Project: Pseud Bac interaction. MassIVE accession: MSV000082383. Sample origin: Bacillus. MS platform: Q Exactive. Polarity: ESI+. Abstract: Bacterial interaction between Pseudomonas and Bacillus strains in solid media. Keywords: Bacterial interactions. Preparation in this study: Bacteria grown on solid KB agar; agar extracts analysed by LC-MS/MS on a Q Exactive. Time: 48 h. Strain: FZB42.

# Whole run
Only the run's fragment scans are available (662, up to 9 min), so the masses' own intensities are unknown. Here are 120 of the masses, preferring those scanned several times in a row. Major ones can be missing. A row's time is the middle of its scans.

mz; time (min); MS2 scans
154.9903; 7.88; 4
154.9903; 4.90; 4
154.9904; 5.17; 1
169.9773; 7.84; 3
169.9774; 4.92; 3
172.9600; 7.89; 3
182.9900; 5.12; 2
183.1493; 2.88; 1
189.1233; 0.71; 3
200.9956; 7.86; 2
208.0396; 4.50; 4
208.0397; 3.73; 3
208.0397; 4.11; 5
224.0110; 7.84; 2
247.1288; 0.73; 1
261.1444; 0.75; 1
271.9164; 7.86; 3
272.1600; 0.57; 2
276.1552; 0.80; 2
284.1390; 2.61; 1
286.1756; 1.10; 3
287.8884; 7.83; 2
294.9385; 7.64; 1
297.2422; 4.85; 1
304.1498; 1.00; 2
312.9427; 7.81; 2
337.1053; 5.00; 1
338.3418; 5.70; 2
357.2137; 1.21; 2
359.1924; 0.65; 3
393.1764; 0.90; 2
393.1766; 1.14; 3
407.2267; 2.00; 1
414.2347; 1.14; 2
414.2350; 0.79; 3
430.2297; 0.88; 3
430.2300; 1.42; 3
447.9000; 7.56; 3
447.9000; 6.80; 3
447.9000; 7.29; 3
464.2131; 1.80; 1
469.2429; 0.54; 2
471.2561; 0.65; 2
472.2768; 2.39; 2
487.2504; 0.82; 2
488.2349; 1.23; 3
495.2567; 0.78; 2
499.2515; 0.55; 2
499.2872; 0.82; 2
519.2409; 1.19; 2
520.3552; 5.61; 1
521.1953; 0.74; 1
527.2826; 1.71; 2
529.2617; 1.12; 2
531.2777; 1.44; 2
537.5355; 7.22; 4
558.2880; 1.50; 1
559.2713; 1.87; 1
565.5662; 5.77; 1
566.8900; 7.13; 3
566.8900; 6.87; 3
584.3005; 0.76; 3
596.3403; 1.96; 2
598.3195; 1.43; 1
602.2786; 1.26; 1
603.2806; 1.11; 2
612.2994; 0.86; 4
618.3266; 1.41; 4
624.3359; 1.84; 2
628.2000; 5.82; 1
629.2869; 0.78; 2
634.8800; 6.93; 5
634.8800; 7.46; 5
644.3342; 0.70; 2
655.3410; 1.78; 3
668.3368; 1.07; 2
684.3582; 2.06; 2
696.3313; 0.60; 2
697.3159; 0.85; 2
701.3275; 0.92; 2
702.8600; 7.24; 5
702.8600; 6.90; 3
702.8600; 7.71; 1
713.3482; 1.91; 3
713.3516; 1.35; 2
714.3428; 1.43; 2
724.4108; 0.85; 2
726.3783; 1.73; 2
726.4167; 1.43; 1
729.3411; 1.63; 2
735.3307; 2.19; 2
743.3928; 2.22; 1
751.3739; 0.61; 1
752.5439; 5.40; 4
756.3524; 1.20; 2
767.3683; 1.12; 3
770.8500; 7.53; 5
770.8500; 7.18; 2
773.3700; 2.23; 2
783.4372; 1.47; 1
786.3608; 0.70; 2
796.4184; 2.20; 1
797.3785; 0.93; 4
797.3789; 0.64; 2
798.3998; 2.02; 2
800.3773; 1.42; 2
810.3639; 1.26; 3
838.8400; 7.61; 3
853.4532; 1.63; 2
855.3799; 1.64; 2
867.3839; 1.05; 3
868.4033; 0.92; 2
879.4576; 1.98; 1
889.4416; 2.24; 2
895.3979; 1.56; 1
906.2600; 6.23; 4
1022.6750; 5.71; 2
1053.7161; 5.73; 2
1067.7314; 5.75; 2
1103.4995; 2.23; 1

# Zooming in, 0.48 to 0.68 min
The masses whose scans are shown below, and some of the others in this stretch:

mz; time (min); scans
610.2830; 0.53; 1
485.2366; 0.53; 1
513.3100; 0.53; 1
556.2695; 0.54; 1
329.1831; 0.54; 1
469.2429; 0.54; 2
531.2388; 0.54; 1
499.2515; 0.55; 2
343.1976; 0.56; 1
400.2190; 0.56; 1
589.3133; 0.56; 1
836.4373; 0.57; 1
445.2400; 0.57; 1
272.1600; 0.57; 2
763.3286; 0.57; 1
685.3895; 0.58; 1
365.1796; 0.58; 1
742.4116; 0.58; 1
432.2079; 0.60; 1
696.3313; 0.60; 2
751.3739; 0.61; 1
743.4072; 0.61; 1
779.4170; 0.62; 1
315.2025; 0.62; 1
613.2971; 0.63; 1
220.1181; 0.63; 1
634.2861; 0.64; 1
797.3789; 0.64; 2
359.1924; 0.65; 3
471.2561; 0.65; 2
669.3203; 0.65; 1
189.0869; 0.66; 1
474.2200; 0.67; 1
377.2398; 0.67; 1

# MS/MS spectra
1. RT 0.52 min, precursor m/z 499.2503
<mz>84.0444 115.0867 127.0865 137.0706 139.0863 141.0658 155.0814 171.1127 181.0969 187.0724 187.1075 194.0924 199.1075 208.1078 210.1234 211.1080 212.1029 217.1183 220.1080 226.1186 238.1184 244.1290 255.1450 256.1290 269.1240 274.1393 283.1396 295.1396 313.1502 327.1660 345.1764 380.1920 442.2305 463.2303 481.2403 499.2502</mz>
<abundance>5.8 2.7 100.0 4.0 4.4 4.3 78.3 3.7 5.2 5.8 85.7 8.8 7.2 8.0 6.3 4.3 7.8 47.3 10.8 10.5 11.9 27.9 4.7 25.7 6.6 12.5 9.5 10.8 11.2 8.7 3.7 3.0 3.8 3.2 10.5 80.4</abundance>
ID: C21H35N6O8+; most likely C21H34N6O8 as [M+H]+. No structure assigned. Likely class: Polypeptides. A better scan would help confirm this.
Annotated peaks: 499.2502: C21H35N6O8+ (precursor) | 481.2403: C21H33N6O7+ | 327.1660: C14H23N4O5+ | 313.1502: C13H21N4O5+ | 274.1393: C11H20N3O5+ | 256.1290: C11H18N3O4+ | 255.1450: C11H19N4O3+ | 244.1290: C10H18N3O4+ | 238.1184: C11H16N3O3+ | 226.1186: C10H16N3O3+ | 220.1080: C11H14N3O2+ | 217.1183: C9H17N2O4+ | 212.1029: C9H14N3O3+ | 211.1080: C10H15N2O3+ | 210.1234: C10H16N3O2+ | 208.1078: C10H14N3O2+ | 199.1075: C9H15N2O3+ | 194.0924: C9H12N3O2+ | 187.1075: C8H15N2O3+ | 187.0724: C8H7N6+ | 181.0969: C9H13N2O2+ | 141.0658: C6H9N2O2+ | 139.0863: C7H11N2O+ | 137.0706: C7H9N2O+ | 84.0444: C4H6NO+

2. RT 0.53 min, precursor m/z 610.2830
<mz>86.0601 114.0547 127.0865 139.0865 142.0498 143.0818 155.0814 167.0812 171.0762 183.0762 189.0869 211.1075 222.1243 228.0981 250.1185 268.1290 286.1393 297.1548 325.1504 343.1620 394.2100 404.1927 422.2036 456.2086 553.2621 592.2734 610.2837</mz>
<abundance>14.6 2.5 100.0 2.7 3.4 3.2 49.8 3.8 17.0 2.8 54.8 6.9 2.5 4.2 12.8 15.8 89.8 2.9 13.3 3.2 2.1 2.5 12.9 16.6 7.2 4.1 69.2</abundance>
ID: Tentatively NCC(=O)N1CCCC1C(=O)N1CC(O)CC1C(=O)NCC(=O)N1CCCC1C(=O)N1CC(O)CC1C(=O)NCC(=O)O or a related isomer (C26H39N7O10, [M+H]+).
Annotated peaks: 610.2837: C26H40N7O10+ (precursor) | 592.2734: C26H38N7O9+ | 553.2621: C24H37N6O9+ | 456.2086: C19H30N5O8+ | 286.1393: C12H20N3O5+ | 268.1290: C12H18N3O4+ | 250.1185: C12H16N3O3+ | 228.0981: C9H14N3O4+ | 211.1075: C10H15N2O3+ | 189.0869: C7H13N2O4+ | 171.0762: C7H11N2O3+ | 86.0601: C4H8NO+

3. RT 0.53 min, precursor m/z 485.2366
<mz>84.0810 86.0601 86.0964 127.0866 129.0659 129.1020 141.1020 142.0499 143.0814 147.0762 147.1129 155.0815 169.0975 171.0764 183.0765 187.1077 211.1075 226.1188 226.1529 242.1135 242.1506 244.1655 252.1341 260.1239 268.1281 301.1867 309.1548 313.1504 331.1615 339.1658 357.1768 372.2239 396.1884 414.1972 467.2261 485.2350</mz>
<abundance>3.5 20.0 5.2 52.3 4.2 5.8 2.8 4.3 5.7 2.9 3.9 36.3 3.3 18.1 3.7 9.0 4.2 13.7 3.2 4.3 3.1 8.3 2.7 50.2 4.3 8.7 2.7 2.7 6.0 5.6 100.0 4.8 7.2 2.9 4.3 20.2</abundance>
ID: C20H33N6O8+; most likely C20H32N6O8 as [M+H]+. No structure assigned.
Annotated peaks: 485.2350: C20H33N6O8+ (precursor) | 467.2261: C20H31N6O7+ | 396.1884: C17H26N5O6+ | 372.2239: C16H30N5O5+ | 357.1768: C15H25N4O6+ | 339.1658: C15H23N4O5+ | 331.1615: C13H23N4O6+ | 301.1867: C13H25N4O4+ | 260.1239: C10H18N3O5+ | 244.1655: C11H22N3O3+ | 242.1135: C10H16N3O4+ | 226.1188: C10H16N3O3+ | 211.1075: C10H15N2O3+ | 187.1077: C8H15N2O3+ | 171.0764: C7H11N2O3+ | 143.0814: C6H11N2O2+ | 142.0499: C6H8NO3+ | 129.1020: C6H13N2O+ | 129.0659: C5H9N2O2+ | 86.0964: C5H12N+ | 86.0601: C4H8NO+

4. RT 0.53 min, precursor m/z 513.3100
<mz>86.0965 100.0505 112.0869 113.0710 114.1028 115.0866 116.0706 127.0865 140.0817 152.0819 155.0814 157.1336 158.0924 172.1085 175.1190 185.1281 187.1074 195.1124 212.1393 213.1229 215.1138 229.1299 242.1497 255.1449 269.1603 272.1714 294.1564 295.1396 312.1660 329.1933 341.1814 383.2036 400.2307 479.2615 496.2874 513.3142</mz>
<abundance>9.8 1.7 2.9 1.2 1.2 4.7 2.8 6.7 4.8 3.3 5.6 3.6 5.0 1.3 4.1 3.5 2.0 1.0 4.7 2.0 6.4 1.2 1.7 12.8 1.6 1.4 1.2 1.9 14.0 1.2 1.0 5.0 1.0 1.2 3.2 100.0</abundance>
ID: Small ions: 158.0924 C6H12N3O2+, 157.1336 C8H17N2O+, 152.0819 C7H10N3O+, 140.0817 C6H10N3O+, 116.0706 C5H10NO2+, 115.0866 C5H11N2O+, 114.1028 C5H12N3+, 113.0710 C5H9N2O+, 112.0869 C5H10N3+, 100.0505 C3H6N3O+, 86.0965 C5H12N+. Commonly read as 86.0965 (leucine or isoleucine immonium), though other structures fit.

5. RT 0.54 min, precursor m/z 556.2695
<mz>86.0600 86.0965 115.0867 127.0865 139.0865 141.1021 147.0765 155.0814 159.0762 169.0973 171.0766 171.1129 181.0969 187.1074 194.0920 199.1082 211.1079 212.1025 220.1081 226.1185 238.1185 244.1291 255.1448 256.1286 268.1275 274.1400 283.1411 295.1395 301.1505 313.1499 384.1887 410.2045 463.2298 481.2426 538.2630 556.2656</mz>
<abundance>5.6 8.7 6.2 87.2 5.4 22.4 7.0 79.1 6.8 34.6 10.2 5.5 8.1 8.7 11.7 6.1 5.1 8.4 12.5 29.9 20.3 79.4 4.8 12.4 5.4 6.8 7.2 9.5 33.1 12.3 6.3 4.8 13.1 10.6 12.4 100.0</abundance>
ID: Small ions: 171.1129 C8H15N2O2+, 171.0766 C7H11N2O3+, 169.0973 C8H13N2O2+, 159.0762 C6H11N2O3+, 147.0765 C5H11N2O3+, 141.1021 C7H13N2O+, 139.0865 C7H11N2O+, 115.0867 C5H11N2O+, 86.0965 C5H12N+, 86.0600 C4H8NO+. Ranked ion formulas (unconfirmed): C22H42N3O13+, score 0.10.

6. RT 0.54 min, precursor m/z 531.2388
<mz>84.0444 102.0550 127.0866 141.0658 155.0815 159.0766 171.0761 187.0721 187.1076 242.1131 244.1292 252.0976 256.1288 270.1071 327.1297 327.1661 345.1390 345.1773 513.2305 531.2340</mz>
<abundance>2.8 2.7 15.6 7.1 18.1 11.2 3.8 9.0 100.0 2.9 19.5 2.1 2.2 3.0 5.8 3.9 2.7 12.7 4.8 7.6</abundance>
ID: C21H35N6O10+; most likely C21H34N6O10 as [M+H]+. No structure assigned. Likely class: Polypeptides.
Annotated peaks: 513.2305: C21H33N6O9+ | 345.1773: C14H25N4O6+ | 244.1292: C10H18N3O4+ | 187.1076: C8H15N2O3+ | 159.0766: C6H11N2O3+ | 141.0658: C6H9N2O2+

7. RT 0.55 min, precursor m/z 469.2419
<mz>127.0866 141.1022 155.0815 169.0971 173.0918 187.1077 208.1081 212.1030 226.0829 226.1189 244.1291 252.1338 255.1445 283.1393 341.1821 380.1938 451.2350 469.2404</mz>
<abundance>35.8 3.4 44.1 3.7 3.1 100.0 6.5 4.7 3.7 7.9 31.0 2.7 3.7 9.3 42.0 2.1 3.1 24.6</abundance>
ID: Tentatively CC(NC(=O)C1CCCN1C(=O)CNC(=O)C(C)NC(=O)C1CCCN1C(=O)CN)C(=O)O or a related isomer (C20H32N6O7, [M+H]+). Likely class: Polypeptides.
Annotated peaks: 469.2404: C20H33N6O7+ (precursor) | 341.1821: C15H25N4O5+ | 283.1393: C12H19N4O4+ | 244.1291: C10H18N3O4+ | 226.1189: C10H16N3O3+ | 212.1030: C9H14N3O3+ | 208.1081: C10H14N3O2+ | 187.1077: C8H15N2O3+

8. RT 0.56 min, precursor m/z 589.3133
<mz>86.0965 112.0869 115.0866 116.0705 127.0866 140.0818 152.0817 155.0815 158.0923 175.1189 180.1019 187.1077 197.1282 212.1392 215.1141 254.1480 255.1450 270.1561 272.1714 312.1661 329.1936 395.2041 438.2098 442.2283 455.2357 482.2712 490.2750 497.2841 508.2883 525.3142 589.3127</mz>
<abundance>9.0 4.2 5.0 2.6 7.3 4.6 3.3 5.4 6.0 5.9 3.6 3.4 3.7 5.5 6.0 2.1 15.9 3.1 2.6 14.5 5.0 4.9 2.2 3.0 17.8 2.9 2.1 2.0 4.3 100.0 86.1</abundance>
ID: Ion formula probably C24H45N8O7S+.
Annotated peaks: 589.3127: C24H45N8O7S+ (precursor) | 525.3142: C23H41N8O6+ | 508.2883: C23H38N7O6+ | 455.2357: C18H31N8O6+ | 395.2041: C17H27N6O5+ | 312.1661: C13H22N5O4+ | 255.1450: C11H19N4O3+ | 215.1141: C8H15N4O3+ | 212.1392: C10H18N3O2+ | 175.1189: C6H15N4O2+ | 158.0923: C6H12N3O2+ | 140.0818: C6H10N3O+ | 115.0866: C5H11N2O+ | 112.0869: C5H10N3+ | 86.0965: C5H12N+

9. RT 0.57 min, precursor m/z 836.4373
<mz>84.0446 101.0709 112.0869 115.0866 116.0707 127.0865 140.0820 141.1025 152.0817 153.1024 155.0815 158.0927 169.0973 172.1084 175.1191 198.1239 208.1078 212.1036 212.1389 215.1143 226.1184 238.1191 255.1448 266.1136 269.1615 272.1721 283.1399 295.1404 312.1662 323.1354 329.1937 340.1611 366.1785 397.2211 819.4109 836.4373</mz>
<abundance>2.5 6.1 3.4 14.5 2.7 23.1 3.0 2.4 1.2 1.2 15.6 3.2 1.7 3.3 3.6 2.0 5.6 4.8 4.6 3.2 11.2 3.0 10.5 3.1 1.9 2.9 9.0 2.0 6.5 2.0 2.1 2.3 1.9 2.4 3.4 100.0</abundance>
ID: Tentatively CC(NC(=O)C1CCCN1C(=O)CN)C(=O)NCC(=O)N1CCCC1C(=O)NC(CCC(N)=O)C(=O)NCC(=O)N1CCCC1C(=O)NC(CCCN=C(N)N)C(=O)O or a related isomer (C35H57N13O11, [M+H]+). Likely class: Polypeptides.
Annotated peaks: 836.4373: C35H58N13O11+ (precursor) | 819.4109: C35H55N12O11+ | 272.1721: C11H22N5O3+ | 269.1615: C12H21N4O3+ | 266.1136: C12H16N3O4+ | 238.1191: C11H16N3O3+ | 226.1184: C10H16N3O3+ | 215.1143: C8H15N4O3+ | 212.1389: C10H18N3O2+ | 212.1036: C9H14N3O3+ | 208.1078: C10H14N3O2+ | 198.1239: C9H16N3O2+ | 175.1191: C6H15N4O2+ | 172.1084: C7H14N3O2+ | 169.0973: C8H13N2O2+ | 158.0927: C6H12N3O2+ | 153.1024: C8H13N2O+ | 152.0817: C7H10N3O+ | 141.1025: C7H13N2O+ | 140.0820: C6H10N3O+ | 116.0707: C5H10NO2+ | 115.0866: C5H11N2O+ | 112.0869: C5H10N3+ | 101.0709: C4H9N2O+ | 84.0446: C4H6NO+
Structure candidates for C35H57N13O11 [M+H]+, most likely first: CC(NC(=O)C1CCCN1C(=O)CN)C(=O)NCC(=O)N1CCCC1C(=O)NC(CCC(N)=O)C(=O)NCC(=O)N1CCCC1C(=O)NC(CCCN=C(N)N)C(=O)O (41%) | none of these (59%)

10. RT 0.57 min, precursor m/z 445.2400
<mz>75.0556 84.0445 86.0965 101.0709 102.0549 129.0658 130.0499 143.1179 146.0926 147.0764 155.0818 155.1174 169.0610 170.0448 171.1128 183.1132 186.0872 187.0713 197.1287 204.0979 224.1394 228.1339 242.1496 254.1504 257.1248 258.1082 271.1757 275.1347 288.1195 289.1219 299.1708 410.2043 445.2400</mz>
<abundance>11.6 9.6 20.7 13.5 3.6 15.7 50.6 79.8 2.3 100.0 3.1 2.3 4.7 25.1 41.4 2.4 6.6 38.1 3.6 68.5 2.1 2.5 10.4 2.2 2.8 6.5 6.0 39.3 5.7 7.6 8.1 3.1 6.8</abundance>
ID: C18H33N6O7+; most likely C18H32N6O7 as [M+H]+. No structure assigned.
Annotated peaks: 445.2400: C18H33N6O7+ (precursor) | 299.1708: C13H23N4O4+ | 288.1195: C11H18N3O6+ | 275.1347: C10H19N4O5+ | 271.1757: C12H23N4O3+ | 258.1082: C10H16N3O5+ | 242.1496: C11H20N3O3+ | 204.0979: C7H14N3O4+ | 187.0713: C7H11N2O4+ | 186.0872: C7H12N3O3+ | 171.1128: C8H15N2O2+ | 170.0448: C7H8NO4+ | 169.0610: C7H9N2O3+ | 147.0764: C5H11N2O3+ | 143.1179: C7H15N2O+ | 130.0499: C5H8NO3+ | 129.0658: C5H9N2O2+ | 101.0709: C4H9N2O+ | 86.0965: C5H12N+ | 84.0445: C4H6NO+ | 75.0556: C2H7N2O+
Structure candidates for C18H32N6O7 [M+H]+, most likely first: CCC(C)C(NC(=O)CN)C(=O)NC(C)C(=O)NCC(=O)NC(CCC(N)=O)C(=O)O (9%) | CC(C)CC(NC(=O)CN)C(=O)NC(C)C(=O)NCC(=O)NC(CCC(N)=O)C(=O)O (in silico) (3%) | none of these (88%)

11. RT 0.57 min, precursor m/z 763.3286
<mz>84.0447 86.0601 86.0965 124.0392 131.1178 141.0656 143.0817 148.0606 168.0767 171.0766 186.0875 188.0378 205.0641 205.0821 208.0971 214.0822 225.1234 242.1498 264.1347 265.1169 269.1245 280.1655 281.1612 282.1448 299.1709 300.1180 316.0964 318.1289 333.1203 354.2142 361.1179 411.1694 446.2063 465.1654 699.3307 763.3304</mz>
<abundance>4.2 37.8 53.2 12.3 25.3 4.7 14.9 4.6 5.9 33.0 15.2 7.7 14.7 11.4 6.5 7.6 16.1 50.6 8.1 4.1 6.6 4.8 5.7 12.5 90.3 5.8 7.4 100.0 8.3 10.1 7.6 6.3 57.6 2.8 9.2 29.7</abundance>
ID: Small ions: 171.0766 C7H11N2O3+, 168.0767 C7H10N3O2+, 143.0817 C6H11N2O2+, 131.1178 C6H15N2O+, 124.0392 C6H6NO2+, 86.0965 C5H12N+, 86.0601 C4H8NO+. Commonly read as 86.0965 (leucine or isoleucine immonium), though other structures fit.

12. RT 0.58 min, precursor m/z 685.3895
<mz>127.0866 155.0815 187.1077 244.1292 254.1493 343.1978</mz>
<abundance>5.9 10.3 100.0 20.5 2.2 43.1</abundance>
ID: Ion formula probably C30H53N8O10+.
Annotated peaks: 244.1292: C10H18N3O4+ | 187.1077: C8H15N2O3+
Structure candidates for C15H26N4O5 [2M+H]+, most likely first: CC(NC(=O)C1CCCN1C(=O)CNC(=O)C(N)C(C)C)C(=O)O (in silico) (22%) | none of these (78%)

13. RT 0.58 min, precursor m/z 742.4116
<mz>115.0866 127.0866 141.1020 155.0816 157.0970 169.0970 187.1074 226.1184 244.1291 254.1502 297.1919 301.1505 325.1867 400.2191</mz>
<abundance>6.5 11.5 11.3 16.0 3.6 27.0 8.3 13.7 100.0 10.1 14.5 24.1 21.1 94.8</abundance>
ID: Small ions: 169.0970 C8H13N2O2+, 141.1020 C7H13N2O+, 115.0866 C5H11N2O+. Ranked ion formulas (unconfirmed): C36H60N3O13+, score 0.16.

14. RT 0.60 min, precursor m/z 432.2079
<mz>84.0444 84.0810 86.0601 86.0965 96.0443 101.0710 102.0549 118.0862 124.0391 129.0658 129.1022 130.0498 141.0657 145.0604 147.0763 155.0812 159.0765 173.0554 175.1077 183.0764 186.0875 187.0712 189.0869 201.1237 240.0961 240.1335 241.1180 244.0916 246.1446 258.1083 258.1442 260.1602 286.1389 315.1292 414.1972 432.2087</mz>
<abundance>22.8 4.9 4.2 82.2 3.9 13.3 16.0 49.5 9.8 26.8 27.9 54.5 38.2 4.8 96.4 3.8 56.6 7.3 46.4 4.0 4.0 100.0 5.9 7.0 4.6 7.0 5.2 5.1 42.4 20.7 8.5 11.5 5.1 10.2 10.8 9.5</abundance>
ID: C17H30N5O8+; most likely C17H29N5O8 as [M+H]+. No structure assigned.
Annotated peaks: 432.2087: C17H30N5O8+ (precursor) | 414.1972: C17H28N5O7+ | 315.1292: C12H19N4O6+ | 286.1389: C12H20N3O5+ | 260.1602: C11H22N3O4+ | 258.1442: C11H20N3O4+ | 258.1083: C10H16N3O5+ | 246.1446: C10H20N3O4+ | 241.1180: C11H17N2O4+ | 240.1335: C11H18N3O3+ | 201.1237: C9H17N2O3+ | 189.0869: C7H13N2O4+ | 187.0712: C7H11N2O4+ | 186.0875: C7H12N3O3+ | 183.0764: C8H11N2O3+ | 175.1077: C7H15N2O3+ | 173.0554: C6H9N2O4+ | 159.0765: C6H11N2O3+ | 147.0763: C5H11N2O3+ | 145.0604: C5H9N2O3+ | 141.0657: C6H9N2O2+ | 130.0498: C5H8NO3+ | 129.1022: C6H13N2O+ | 129.0658: C5H9N2O2+ | 124.0391: C6H6NO2+ | 118.0862: C5H12NO2+ | 102.0549: C4H8NO2+ | 101.0710: C4H9N2O+ | 86.0965: C5H12N+ | 86.0601: C4H8NO+ | 84.0810: C5H10N+ | 84.0444: C4H6NO+

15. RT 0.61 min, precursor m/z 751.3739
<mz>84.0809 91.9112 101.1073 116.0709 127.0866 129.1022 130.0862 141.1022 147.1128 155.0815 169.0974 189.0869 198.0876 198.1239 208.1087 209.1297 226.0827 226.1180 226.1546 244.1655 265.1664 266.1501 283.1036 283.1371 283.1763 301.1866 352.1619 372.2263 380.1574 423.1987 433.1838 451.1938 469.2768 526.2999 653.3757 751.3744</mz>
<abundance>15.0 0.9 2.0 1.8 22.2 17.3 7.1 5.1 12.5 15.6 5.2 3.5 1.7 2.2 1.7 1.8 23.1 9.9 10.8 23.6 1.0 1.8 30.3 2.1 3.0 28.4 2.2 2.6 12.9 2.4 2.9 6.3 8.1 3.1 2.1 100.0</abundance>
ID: C32H51N10O11+; most likely C32H50N10O11 as [M+H]+. No structure assigned.
Annotated peaks: 751.3744: C32H51N10O11+ (precursor) | 653.3757: C28H49N10O8+ | 433.1838: C19H25N6O6+ | 372.2263: C17H26N9O+ | 301.1866: C13H25N4O4+ | 283.1036: C11H15N4O5+ | 266.1501: C13H20N3O3+ | 244.1655: C11H22N3O3+ | 226.1546: C11H20N3O2+ | 226.1180: C10H16N3O3+ | 208.1087: C10H14N3O2+ | 198.1239: C9H16N3O2+ | 198.0876: C8H12N3O3+ | 189.0869: C7H13N2O4+ | 169.0974: C8H13N2O2+ | 147.1128: C6H15N2O2+ | 141.1022: C7H13N2O+ | 130.0862: C6H12NO2+ | 129.1022: C6H13N2O+ | 116.0709: C5H10NO2+ | 101.1073: C5H13N2+ | 84.0809: C5H10N+

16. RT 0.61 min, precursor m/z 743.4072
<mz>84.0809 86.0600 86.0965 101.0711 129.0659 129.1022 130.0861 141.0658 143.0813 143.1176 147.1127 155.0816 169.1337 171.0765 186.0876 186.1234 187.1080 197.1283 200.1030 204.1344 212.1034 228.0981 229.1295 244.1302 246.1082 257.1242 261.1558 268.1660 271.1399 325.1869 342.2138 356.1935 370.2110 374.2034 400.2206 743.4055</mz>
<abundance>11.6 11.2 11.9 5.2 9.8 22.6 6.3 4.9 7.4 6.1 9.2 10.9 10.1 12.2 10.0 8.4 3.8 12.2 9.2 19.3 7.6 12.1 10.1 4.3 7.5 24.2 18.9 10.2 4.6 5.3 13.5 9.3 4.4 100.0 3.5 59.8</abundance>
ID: Small ions: 171.0765 C7H11N2O3+, 169.1337 C9H17N2O+, 147.1127 C6H15N2O2+, 143.1176 C7H15N2O+, 143.0813 C6H11N2O2+, 130.0861 C6H12NO2+, 129.1022 C6H13N2O+, 129.0659 C5H9N2O2+, 101.0711 C4H9N2O+, 86.0965 C5H12N+, 86.0600 C4H8NO+, 84.0809 C5H10N+.

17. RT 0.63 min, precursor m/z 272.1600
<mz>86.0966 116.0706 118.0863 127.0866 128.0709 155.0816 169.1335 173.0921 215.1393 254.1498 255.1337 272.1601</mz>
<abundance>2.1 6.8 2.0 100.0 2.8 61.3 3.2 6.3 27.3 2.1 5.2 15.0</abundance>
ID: Composition C12H22N3O4+; not identified further. Likely class: Polypeptides. Possibly formed in the source.
Annotated peaks: 272.1601: C12H22N3O4+ (precursor) | 255.1337: C12H19N2O4+ | 215.1393: C10H19N2O3+ | 173.0921: C7H13N2O3+ | 116.0706: C5H10NO2+

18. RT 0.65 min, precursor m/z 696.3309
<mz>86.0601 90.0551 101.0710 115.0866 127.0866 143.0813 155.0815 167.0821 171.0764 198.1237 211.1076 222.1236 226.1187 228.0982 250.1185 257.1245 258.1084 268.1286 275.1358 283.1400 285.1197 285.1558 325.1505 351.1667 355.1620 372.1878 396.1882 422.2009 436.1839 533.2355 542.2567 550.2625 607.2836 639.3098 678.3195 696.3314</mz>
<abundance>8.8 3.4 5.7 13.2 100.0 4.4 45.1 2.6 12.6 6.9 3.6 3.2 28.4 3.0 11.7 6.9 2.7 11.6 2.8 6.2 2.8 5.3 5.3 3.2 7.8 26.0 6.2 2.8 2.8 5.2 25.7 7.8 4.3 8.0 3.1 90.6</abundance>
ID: C29H46N9O11+; most likely C29H45N9O11 as [M+H]+. No structure assigned.
Annotated peaks: 696.3314: C29H46N9O11+ (precursor) | 639.3098: C27H43N8O10+ | 607.2836: C26H39N8O9+ | 542.2567: C22H36N7O9+ | 533.2355: C24H33N6O8+ | 285.1558: C12H21N4O4+ | 283.1400: C12H19N4O4+ | 268.1286: C12H18N3O4+ | 257.1245: C10H17N4O4+ | 250.1185: C12H16N3O3+ | 226.1187: C10H16N3O3+ | 198.1237: C9H16N3O2+ | 171.0764: C7H11N2O3+ | 143.0813: C6H11N2O2+ | 115.0866: C5H11N2O+ | 101.0710: C4H9N2O+ | 86.0601: C4H8NO+
Structure candidates for C29H45N9O11 [M+H]+, most likely first: CC(NC(=O)CNC(=O)C(CCC(N)=O)NC(=O)C1CCCN1C(=O)CNC(=O)C1CC(O)CN1C(=O)C1CCCN1C(=O)CN)C(=O)O (in silico) (21%) | none of these (79%)

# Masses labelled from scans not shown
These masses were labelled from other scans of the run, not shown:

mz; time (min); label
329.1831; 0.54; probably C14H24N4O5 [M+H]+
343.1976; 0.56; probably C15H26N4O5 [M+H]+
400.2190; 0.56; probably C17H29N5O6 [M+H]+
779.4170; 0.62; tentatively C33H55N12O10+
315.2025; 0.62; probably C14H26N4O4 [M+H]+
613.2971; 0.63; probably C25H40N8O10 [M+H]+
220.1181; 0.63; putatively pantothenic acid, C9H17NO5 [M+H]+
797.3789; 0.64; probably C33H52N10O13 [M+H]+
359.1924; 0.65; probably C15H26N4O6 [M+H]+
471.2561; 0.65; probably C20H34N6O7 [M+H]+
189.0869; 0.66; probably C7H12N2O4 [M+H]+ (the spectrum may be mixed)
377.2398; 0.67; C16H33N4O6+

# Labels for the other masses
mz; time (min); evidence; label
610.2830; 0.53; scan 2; tentatively NCC(=O)N1CCCC1C(=O)N1CC(O)CC1C(=O)NCC(=O)N1CCCC1C(=O)N1CC(O)CC1C(=O)NCC(=O)O or an isomer, C26H39N7O10 [M+H]+
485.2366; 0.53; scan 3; probably C20H32N6O8 [M+H]+
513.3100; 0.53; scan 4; unassigned
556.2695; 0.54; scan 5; unassigned
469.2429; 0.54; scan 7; tentatively CC(NC(=O)C1CCCN1C(=O)CNC(=O)C(C)NC(=O)C1CCCN1C(=O)CN)C(=O)O or an isomer, C20H32N6O7 [M+H]+
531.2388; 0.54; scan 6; probably C21H34N6O10 [M+H]+
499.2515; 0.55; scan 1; probably C21H34N6O8 [M+H]+
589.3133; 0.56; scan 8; tentatively C24H45N8O7S+
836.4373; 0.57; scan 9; tentatively CC(NC(=O)C1CCCN1C(=O)CN)C(=O)NCC(=O)N1CCCC1C(=O)NC(CCC(N)=O)C(=O)NCC(=O)N1CCCC1C(=O)NC(CCCN=C(N)N)C(=O)O or an isomer, C35H57N13O11 [M+H]+
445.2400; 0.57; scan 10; probably C18H32N6O7 [M+H]+
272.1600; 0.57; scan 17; C12H22N3O4+
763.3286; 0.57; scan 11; unassigned
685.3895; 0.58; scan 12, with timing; probably [2M+H]+ of the molecule that gives 343.1976 (C15H26N4O5)
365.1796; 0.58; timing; probably [M+Na]+ of the molecule that gives 343.1976 (C15H26N4O5)
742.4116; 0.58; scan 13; unassigned
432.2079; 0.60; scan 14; probably C17H29N5O8 [M+H]+
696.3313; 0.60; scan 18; probably C29H45N9O11 [M+H]+
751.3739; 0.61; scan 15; probably C32H50N10O11 [M+H]+
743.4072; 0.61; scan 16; unassigned
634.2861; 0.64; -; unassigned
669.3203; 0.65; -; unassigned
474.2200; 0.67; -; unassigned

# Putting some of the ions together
- At 0.56 min, 3 masses probably come from one molecule, C15H26N4O5: 343.1976 [M+H]+, 365.1796 [M+Na]+ and 685.3895 [2M+H]+.